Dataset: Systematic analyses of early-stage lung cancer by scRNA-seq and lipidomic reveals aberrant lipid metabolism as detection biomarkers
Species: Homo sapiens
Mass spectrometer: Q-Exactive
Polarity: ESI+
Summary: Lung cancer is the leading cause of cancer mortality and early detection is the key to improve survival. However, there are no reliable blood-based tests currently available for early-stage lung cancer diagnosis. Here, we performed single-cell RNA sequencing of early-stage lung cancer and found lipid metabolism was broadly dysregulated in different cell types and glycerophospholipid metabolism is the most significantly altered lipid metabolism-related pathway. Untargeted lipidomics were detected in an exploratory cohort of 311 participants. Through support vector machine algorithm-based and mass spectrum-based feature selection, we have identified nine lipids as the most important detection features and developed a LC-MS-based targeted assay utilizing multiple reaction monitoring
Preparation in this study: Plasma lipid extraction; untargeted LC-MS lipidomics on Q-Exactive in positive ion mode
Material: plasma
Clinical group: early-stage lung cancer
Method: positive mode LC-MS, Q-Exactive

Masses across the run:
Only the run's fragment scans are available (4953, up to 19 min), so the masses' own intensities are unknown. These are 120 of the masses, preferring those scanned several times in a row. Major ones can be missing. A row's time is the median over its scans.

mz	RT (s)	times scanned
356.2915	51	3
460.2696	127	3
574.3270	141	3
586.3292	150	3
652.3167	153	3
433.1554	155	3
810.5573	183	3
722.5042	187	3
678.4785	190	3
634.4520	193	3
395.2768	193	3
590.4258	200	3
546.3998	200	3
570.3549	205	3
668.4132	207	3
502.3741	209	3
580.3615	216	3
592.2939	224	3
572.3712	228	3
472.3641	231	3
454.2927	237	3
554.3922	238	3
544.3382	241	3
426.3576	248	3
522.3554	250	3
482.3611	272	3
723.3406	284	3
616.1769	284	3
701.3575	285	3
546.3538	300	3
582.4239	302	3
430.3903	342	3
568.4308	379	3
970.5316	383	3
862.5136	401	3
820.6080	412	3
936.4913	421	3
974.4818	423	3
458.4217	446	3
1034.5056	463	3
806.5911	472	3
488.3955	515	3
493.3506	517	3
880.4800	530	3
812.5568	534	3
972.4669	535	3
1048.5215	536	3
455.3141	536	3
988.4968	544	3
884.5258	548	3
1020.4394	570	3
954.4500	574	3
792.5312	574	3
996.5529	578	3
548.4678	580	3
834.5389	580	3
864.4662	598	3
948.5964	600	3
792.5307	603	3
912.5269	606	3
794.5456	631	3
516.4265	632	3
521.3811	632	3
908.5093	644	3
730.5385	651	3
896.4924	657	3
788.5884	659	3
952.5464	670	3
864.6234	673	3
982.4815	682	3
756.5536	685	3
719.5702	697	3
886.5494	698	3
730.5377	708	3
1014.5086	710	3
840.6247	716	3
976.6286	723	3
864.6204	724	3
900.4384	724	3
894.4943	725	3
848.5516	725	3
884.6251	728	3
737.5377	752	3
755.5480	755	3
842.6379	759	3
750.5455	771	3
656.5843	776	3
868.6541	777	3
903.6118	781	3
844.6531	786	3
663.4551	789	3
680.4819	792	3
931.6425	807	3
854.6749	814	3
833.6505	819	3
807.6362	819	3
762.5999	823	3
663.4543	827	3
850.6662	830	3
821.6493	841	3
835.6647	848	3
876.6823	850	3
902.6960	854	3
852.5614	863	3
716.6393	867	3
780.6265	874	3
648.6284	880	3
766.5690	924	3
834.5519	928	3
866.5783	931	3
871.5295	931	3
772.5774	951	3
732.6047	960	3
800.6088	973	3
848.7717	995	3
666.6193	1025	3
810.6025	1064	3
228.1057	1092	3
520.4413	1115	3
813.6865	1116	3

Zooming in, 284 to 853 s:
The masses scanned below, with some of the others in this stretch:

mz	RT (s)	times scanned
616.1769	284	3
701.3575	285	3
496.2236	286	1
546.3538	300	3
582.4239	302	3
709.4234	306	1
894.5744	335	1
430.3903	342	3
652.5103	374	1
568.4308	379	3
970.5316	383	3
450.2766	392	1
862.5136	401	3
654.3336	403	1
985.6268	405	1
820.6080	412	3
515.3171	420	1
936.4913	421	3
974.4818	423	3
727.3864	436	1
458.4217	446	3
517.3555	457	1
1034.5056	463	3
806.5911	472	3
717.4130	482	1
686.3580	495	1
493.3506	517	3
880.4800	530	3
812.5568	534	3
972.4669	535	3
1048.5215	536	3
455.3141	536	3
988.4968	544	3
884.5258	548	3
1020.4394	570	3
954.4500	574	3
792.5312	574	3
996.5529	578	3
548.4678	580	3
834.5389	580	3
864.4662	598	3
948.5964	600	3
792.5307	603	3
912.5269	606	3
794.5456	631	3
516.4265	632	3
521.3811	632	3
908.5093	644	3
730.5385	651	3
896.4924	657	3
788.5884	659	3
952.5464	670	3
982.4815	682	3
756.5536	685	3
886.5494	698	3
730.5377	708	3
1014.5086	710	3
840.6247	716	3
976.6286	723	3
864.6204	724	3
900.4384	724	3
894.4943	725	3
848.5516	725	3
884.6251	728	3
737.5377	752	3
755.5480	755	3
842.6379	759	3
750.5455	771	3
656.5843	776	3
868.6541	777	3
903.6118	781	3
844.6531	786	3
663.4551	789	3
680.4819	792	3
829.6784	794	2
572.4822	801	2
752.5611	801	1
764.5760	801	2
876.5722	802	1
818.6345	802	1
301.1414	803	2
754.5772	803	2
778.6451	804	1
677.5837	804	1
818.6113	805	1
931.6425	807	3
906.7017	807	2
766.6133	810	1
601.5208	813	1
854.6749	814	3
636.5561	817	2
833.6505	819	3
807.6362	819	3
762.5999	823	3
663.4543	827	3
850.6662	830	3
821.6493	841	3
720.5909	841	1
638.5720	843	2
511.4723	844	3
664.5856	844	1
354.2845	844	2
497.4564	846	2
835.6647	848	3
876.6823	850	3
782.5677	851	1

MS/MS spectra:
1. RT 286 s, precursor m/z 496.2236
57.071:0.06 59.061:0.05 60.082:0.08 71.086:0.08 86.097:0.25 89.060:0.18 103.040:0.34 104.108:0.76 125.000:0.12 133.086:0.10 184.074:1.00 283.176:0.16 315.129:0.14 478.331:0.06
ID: By mass alone: 104.108 C5H14NO+, 103.040 C4H7O3+, 89.060 C4H9O2+, 86.097 C5H12N+, 60.082 C3H10N+. Commonly read as 104.108 (choline), 89.060 (polyethylene glycol unit), though other structures fit.

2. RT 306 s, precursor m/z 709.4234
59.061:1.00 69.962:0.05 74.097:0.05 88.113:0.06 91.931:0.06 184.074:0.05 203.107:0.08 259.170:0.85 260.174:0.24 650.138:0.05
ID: By mass alone: 88.113 C5H14N+, 59.061 C2H7N2+.

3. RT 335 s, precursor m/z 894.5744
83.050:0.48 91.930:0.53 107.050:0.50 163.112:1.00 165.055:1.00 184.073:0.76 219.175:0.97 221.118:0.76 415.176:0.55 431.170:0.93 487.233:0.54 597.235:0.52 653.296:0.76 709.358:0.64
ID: Unassigned.

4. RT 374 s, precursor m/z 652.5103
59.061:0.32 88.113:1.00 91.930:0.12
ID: By mass alone: 88.113 C5H14N+, 59.061 C2H7N2+.

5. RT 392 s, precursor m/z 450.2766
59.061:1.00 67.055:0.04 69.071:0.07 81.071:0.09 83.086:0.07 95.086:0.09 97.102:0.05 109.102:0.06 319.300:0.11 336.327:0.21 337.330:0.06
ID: By mass alone: 95.086 C7H11+, 83.086 C6H11+, 81.071 C6H9+, 69.071 C5H9+, 59.061 C2H7N2+.

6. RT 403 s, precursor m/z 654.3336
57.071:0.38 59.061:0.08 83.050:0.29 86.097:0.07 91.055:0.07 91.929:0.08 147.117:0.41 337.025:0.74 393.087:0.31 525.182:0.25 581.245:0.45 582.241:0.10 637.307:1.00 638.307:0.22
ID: Tentative composition C33H54NO8P2+. Estimated probability 0.79.
Ranked candidates for C33H50O8P2 [M+NH4]+:
- CC(C)(C)c1ccc(OP2(=O)OCC3(CO2)COP(=O)(Oc2ccc(C(C)(C)C)cc2C(C)(C)C)OC3)c(C(C)(C)C)c1 0.51
- something else 0.49

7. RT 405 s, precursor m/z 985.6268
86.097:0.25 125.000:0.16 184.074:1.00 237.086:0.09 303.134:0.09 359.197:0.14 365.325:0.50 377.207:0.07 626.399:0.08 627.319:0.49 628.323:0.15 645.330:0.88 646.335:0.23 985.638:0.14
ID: By mass alone: 86.097 C5H12N+.

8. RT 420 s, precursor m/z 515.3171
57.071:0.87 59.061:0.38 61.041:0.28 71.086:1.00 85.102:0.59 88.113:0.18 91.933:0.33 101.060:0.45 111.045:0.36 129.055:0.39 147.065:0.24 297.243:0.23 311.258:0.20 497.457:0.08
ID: By mass alone: 88.113 C5H14N+, 85.102 C6H13+, 71.086 C5H11+, 59.061 C2H7N2+, 57.071 C4H9+.

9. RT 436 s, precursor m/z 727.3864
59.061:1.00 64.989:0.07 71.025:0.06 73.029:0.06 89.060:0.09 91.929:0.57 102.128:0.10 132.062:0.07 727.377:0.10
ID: By mass alone: 102.128 C6H16N+, 89.060 C4H9O2+, 73.029 C3H5O2+, 71.025 C2H3N2O+, 59.061 C2H7N2+.

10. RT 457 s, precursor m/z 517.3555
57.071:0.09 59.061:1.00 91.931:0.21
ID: By mass alone: 59.061 C2H7N2+, 57.071 C4H9+.

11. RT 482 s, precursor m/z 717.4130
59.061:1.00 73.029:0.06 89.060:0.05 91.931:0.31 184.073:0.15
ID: By mass alone: 73.029 C3H5O2+, 59.061 C2H7N2+.

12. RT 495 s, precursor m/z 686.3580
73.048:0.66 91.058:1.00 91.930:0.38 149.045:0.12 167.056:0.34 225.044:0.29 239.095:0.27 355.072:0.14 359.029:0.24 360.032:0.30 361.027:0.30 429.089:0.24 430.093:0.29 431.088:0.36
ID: Unknown.

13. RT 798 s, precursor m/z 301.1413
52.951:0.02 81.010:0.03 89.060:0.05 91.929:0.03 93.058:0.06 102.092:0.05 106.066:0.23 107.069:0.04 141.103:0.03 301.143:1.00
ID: By mass alone: 106.066 C7H8N+, 89.060 C4H9O2+. Commonly read as 89.060 (polyethylene glycol unit), though other structures fit.

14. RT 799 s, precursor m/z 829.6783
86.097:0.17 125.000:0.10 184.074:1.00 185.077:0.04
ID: Tentative composition C47H94N2O7P+. Estimated probability 0.64.

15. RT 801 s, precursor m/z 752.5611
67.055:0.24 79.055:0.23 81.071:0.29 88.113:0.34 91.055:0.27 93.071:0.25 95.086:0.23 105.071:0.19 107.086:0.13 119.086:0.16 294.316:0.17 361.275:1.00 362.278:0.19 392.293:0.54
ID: A weak lead: PE O-38:5, C43H78NO7P, [M+H]+. Estimated probability 0.51.

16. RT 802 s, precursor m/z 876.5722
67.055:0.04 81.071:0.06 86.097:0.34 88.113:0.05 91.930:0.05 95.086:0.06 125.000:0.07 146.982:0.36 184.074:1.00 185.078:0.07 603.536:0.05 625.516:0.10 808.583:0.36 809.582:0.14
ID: By mass alone: 95.086 C7H11+, 86.097 C5H12N+, 81.071 C6H9+.

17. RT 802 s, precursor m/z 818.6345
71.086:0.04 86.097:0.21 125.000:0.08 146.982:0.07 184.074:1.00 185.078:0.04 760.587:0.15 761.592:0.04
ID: Tentative composition C47H90NNaO6P+. This ion alone may not settle the call. Estimated probability 0.88.

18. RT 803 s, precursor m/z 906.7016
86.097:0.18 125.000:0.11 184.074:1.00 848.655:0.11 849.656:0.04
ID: Tentative composition C53H97NO8P+. This scan alone may not settle the call. Estimated probability 0.52.

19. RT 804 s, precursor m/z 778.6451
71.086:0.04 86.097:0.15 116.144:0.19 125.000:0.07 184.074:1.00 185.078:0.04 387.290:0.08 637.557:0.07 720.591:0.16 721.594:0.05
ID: By mass alone: 116.144 C7H18N+, 86.097 C5H12N+.

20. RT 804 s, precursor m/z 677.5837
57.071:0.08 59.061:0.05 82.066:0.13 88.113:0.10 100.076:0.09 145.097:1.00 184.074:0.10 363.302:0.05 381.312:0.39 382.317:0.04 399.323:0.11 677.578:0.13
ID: Tentative composition C41H77N2O5+. This ion alone may not settle the call. Estimated probability 0.87.

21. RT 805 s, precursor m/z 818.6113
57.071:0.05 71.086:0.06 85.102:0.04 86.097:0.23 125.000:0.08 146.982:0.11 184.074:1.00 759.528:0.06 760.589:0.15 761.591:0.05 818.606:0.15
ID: Ion C48H85NO7P+, likely [M+H]+ of C48H84NO7P; structure open. Estimated probability 0.88. Likely class: Glycerophospholipids.

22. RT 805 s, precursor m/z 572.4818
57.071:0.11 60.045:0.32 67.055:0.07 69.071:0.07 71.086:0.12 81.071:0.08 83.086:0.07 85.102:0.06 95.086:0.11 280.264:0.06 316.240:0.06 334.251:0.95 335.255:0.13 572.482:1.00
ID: By mass alone: 95.086 C7H11+, 81.071 C6H9+, 71.086 C5H11+, 60.045 C2H6NO+, 57.071 C4H9+. Ranked ion formulas (unconfirmed): C33H67NO4P+ 0.30.

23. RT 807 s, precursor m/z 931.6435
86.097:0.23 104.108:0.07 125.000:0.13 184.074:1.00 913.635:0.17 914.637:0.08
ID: Precursor loses H2O to 913.635. By mass alone: 104.108 C5H14NO+, 86.097 C5H12N+.

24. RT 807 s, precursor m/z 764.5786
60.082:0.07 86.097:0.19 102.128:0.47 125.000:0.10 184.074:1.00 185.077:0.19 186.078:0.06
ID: By mass alone: 102.128 C6H16N+, 86.097 C5H12N+, 60.082 C3H10N+.

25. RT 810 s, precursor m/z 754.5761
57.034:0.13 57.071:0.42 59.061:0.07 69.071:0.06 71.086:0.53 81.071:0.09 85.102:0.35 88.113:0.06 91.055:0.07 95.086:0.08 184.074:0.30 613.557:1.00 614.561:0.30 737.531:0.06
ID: Precursor loses C2H8NO4P to 613.557. Tentative composition C43H81NO7P+. Estimated probability 0.88. Likely class: Glycerophospholipids.

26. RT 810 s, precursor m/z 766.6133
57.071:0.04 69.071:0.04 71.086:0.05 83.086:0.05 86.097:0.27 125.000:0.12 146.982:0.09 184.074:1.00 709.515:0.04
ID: By mass alone: 86.097 C5H12N+, 71.086 C5H11+.

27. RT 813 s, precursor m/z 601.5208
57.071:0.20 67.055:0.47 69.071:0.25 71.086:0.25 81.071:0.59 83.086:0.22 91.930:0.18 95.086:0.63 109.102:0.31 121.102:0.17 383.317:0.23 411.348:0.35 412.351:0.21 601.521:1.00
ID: Tentative composition C39H69O4+. This spectrum alone may not be enough to confirm it. Estimated probability 0.51.

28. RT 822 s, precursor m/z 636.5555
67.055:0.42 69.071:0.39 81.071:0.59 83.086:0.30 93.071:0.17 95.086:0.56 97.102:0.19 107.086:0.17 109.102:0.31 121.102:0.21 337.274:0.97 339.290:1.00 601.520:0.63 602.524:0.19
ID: diacylglycerol; DG 18:1_18:2; C39H70O5; [M+NH4]+.

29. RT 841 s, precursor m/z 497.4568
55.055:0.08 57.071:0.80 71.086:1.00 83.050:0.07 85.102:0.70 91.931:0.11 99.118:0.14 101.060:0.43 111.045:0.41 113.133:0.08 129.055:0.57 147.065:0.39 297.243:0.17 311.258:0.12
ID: The ion is C31H61O4+. Estimated probability 0.98. Likely class: Fatty Acyls.

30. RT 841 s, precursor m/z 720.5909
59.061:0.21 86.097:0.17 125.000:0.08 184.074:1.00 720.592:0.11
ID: Lipid: PC O-32:0 (C40H82NO7P, [M+H]+). Sum composition; the individual chains are not resolved.

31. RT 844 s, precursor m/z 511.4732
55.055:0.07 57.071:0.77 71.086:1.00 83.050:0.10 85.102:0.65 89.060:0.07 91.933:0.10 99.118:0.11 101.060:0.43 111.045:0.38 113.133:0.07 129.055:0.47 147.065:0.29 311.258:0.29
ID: The ion is C32H63O4+. Estimated probability 0.99.

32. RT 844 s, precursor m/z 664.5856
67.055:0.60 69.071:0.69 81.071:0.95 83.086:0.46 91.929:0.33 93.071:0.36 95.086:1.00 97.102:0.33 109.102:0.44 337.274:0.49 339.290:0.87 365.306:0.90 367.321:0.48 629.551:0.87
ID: The ion is C41H78NO5+. Estimated probability 0.97. Likely class: Glycerolipids.

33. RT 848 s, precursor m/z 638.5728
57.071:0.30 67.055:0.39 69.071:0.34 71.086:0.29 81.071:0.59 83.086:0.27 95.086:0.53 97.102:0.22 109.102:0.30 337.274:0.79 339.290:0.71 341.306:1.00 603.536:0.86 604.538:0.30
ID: The ion is C39H76NO5+. Estimated probability 1.00. Likely class: Glycerolipids.

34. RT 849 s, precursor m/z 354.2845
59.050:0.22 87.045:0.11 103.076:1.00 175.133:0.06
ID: Ion C17H40NO6+, likely [M+NH4]+ of C17H36O6; structure open. Estimated probability 0.95. Likely class: Organooxygen compounds.
Ranked candidates for C17H36O6 [M+NH4]+:
- CCCCOCCOCCOCOCCOCCOCCCC 0.42
- something else 0.58

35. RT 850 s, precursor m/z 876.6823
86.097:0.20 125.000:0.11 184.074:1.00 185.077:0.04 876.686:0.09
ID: Lipid: PC O-44:6 (C52H94NO7P, [M+H]+). Sum composition; the individual chains are not resolved.

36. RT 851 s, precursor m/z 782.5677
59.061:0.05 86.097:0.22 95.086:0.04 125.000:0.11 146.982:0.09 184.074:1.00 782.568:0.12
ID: The ion is C42H82NNaO8P+. Estimated probability 0.95.

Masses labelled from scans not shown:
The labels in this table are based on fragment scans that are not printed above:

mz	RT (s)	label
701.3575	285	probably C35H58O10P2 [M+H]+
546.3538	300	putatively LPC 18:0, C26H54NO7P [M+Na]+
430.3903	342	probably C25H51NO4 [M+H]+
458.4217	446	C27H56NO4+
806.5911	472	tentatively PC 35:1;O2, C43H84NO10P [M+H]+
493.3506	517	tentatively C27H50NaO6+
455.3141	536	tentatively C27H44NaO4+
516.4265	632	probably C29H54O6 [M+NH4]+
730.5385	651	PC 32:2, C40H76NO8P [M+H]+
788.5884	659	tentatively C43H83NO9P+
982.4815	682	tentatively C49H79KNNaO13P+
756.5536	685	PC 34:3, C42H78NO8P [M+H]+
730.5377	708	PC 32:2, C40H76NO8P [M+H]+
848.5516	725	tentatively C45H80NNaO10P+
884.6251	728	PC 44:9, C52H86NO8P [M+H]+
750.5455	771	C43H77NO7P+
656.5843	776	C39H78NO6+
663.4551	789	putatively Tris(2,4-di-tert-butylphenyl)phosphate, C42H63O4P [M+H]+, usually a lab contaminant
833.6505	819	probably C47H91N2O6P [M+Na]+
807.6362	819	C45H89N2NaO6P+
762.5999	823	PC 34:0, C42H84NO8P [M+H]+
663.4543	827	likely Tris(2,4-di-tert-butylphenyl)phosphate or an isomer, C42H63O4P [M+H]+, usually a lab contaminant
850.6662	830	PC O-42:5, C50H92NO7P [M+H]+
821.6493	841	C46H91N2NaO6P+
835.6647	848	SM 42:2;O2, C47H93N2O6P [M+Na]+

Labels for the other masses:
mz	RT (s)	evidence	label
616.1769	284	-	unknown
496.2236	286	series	likely an ethoxylated polymer, one of a series 44.026 Da apart in neutral mass
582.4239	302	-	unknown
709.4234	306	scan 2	unknown
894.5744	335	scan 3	unknown
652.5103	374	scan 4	unknown
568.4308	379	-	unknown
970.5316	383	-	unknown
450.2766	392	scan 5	unknown
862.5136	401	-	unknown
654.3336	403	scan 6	tentatively C33H54NO8P2+
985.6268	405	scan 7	unknown
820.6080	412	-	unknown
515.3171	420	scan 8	unknown
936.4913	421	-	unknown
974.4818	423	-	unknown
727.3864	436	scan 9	unknown
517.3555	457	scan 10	unknown
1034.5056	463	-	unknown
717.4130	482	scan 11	unknown
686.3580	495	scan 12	unknown
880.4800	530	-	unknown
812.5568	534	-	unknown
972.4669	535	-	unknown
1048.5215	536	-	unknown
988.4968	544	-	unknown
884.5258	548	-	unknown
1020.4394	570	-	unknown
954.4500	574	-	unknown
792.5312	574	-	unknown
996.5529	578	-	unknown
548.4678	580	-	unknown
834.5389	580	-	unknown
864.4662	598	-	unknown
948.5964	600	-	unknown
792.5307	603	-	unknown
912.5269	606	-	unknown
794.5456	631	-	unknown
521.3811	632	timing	probably [M+Na]+ of the molecule that gives 516.4265 (C29H54O6)
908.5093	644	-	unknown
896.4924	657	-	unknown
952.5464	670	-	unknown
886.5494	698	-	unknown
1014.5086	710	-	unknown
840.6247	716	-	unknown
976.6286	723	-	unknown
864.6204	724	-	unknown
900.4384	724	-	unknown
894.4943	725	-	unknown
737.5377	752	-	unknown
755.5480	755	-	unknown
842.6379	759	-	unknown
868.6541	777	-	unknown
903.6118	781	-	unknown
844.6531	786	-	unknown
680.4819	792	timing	probably [M+NH4]+ of the molecule that gives 663.4551 (putatively Tris(2,4-di-tert-butylphenyl)phosphate), usually a lab contaminant
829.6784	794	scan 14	tentatively C47H94N2O7P+
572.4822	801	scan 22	unknown
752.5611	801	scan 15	tentatively PE O-38:5, C43H78NO7P [M+H]+
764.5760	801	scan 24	unknown
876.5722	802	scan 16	unknown
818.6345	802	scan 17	tentatively C47H90NNaO6P+
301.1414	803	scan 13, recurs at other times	unknown (perhaps background, or a peak's tail)
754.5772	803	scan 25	tentatively C43H81NO7P+
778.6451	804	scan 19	unknown
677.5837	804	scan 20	tentatively C41H77N2O5+
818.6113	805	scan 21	probably C48H84NO7P [M+H]+
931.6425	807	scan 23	unknown
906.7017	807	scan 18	tentatively C53H97NO8P+
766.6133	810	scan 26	unknown
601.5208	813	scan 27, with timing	probably [M+H-H2O]+ of the molecule that gives 636.5561 (DG 18:1_18:2)
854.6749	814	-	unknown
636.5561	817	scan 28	DG 18:1_18:2, C39H70O5 [M+NH4]+
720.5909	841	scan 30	PC O-32:0, C40H82NO7P [M+H]+
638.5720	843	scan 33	C39H76NO5+
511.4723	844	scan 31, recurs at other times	C32H63O4+ (perhaps background, or a peak's tail)
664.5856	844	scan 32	C41H78NO5+
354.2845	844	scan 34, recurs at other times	probably C17H36O6 [M+NH4]+ (perhaps background, or a peak's tail)
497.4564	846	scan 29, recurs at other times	C31H61O4+ (perhaps background, or a peak's tail)
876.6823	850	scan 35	PC O-44:6, C52H94NO7P [M+H]+
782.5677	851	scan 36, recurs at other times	C42H82NNaO8P+ (perhaps background, or a peak's tail)

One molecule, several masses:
- At 632 s, 2 masses probably come from one molecule, C29H54O6: 516.4265 [M+NH4]+ and 521.3811 [M+Na]+.
- At 789 s, 2 masses probably come from one molecule, putatively Tris(2,4-di-tert-butylphenyl)phosphate (C42H63O4P), usually a lab contaminant: 663.4551 [M+H]+ and 680.4819 [M+NH4]+.
- At 817 s, 2 masses probably come from one molecule, DG 18:1_18:2 (C39H70O5): 636.5561 [M+NH4]+ and 601.5208 [M+H-H2O]+.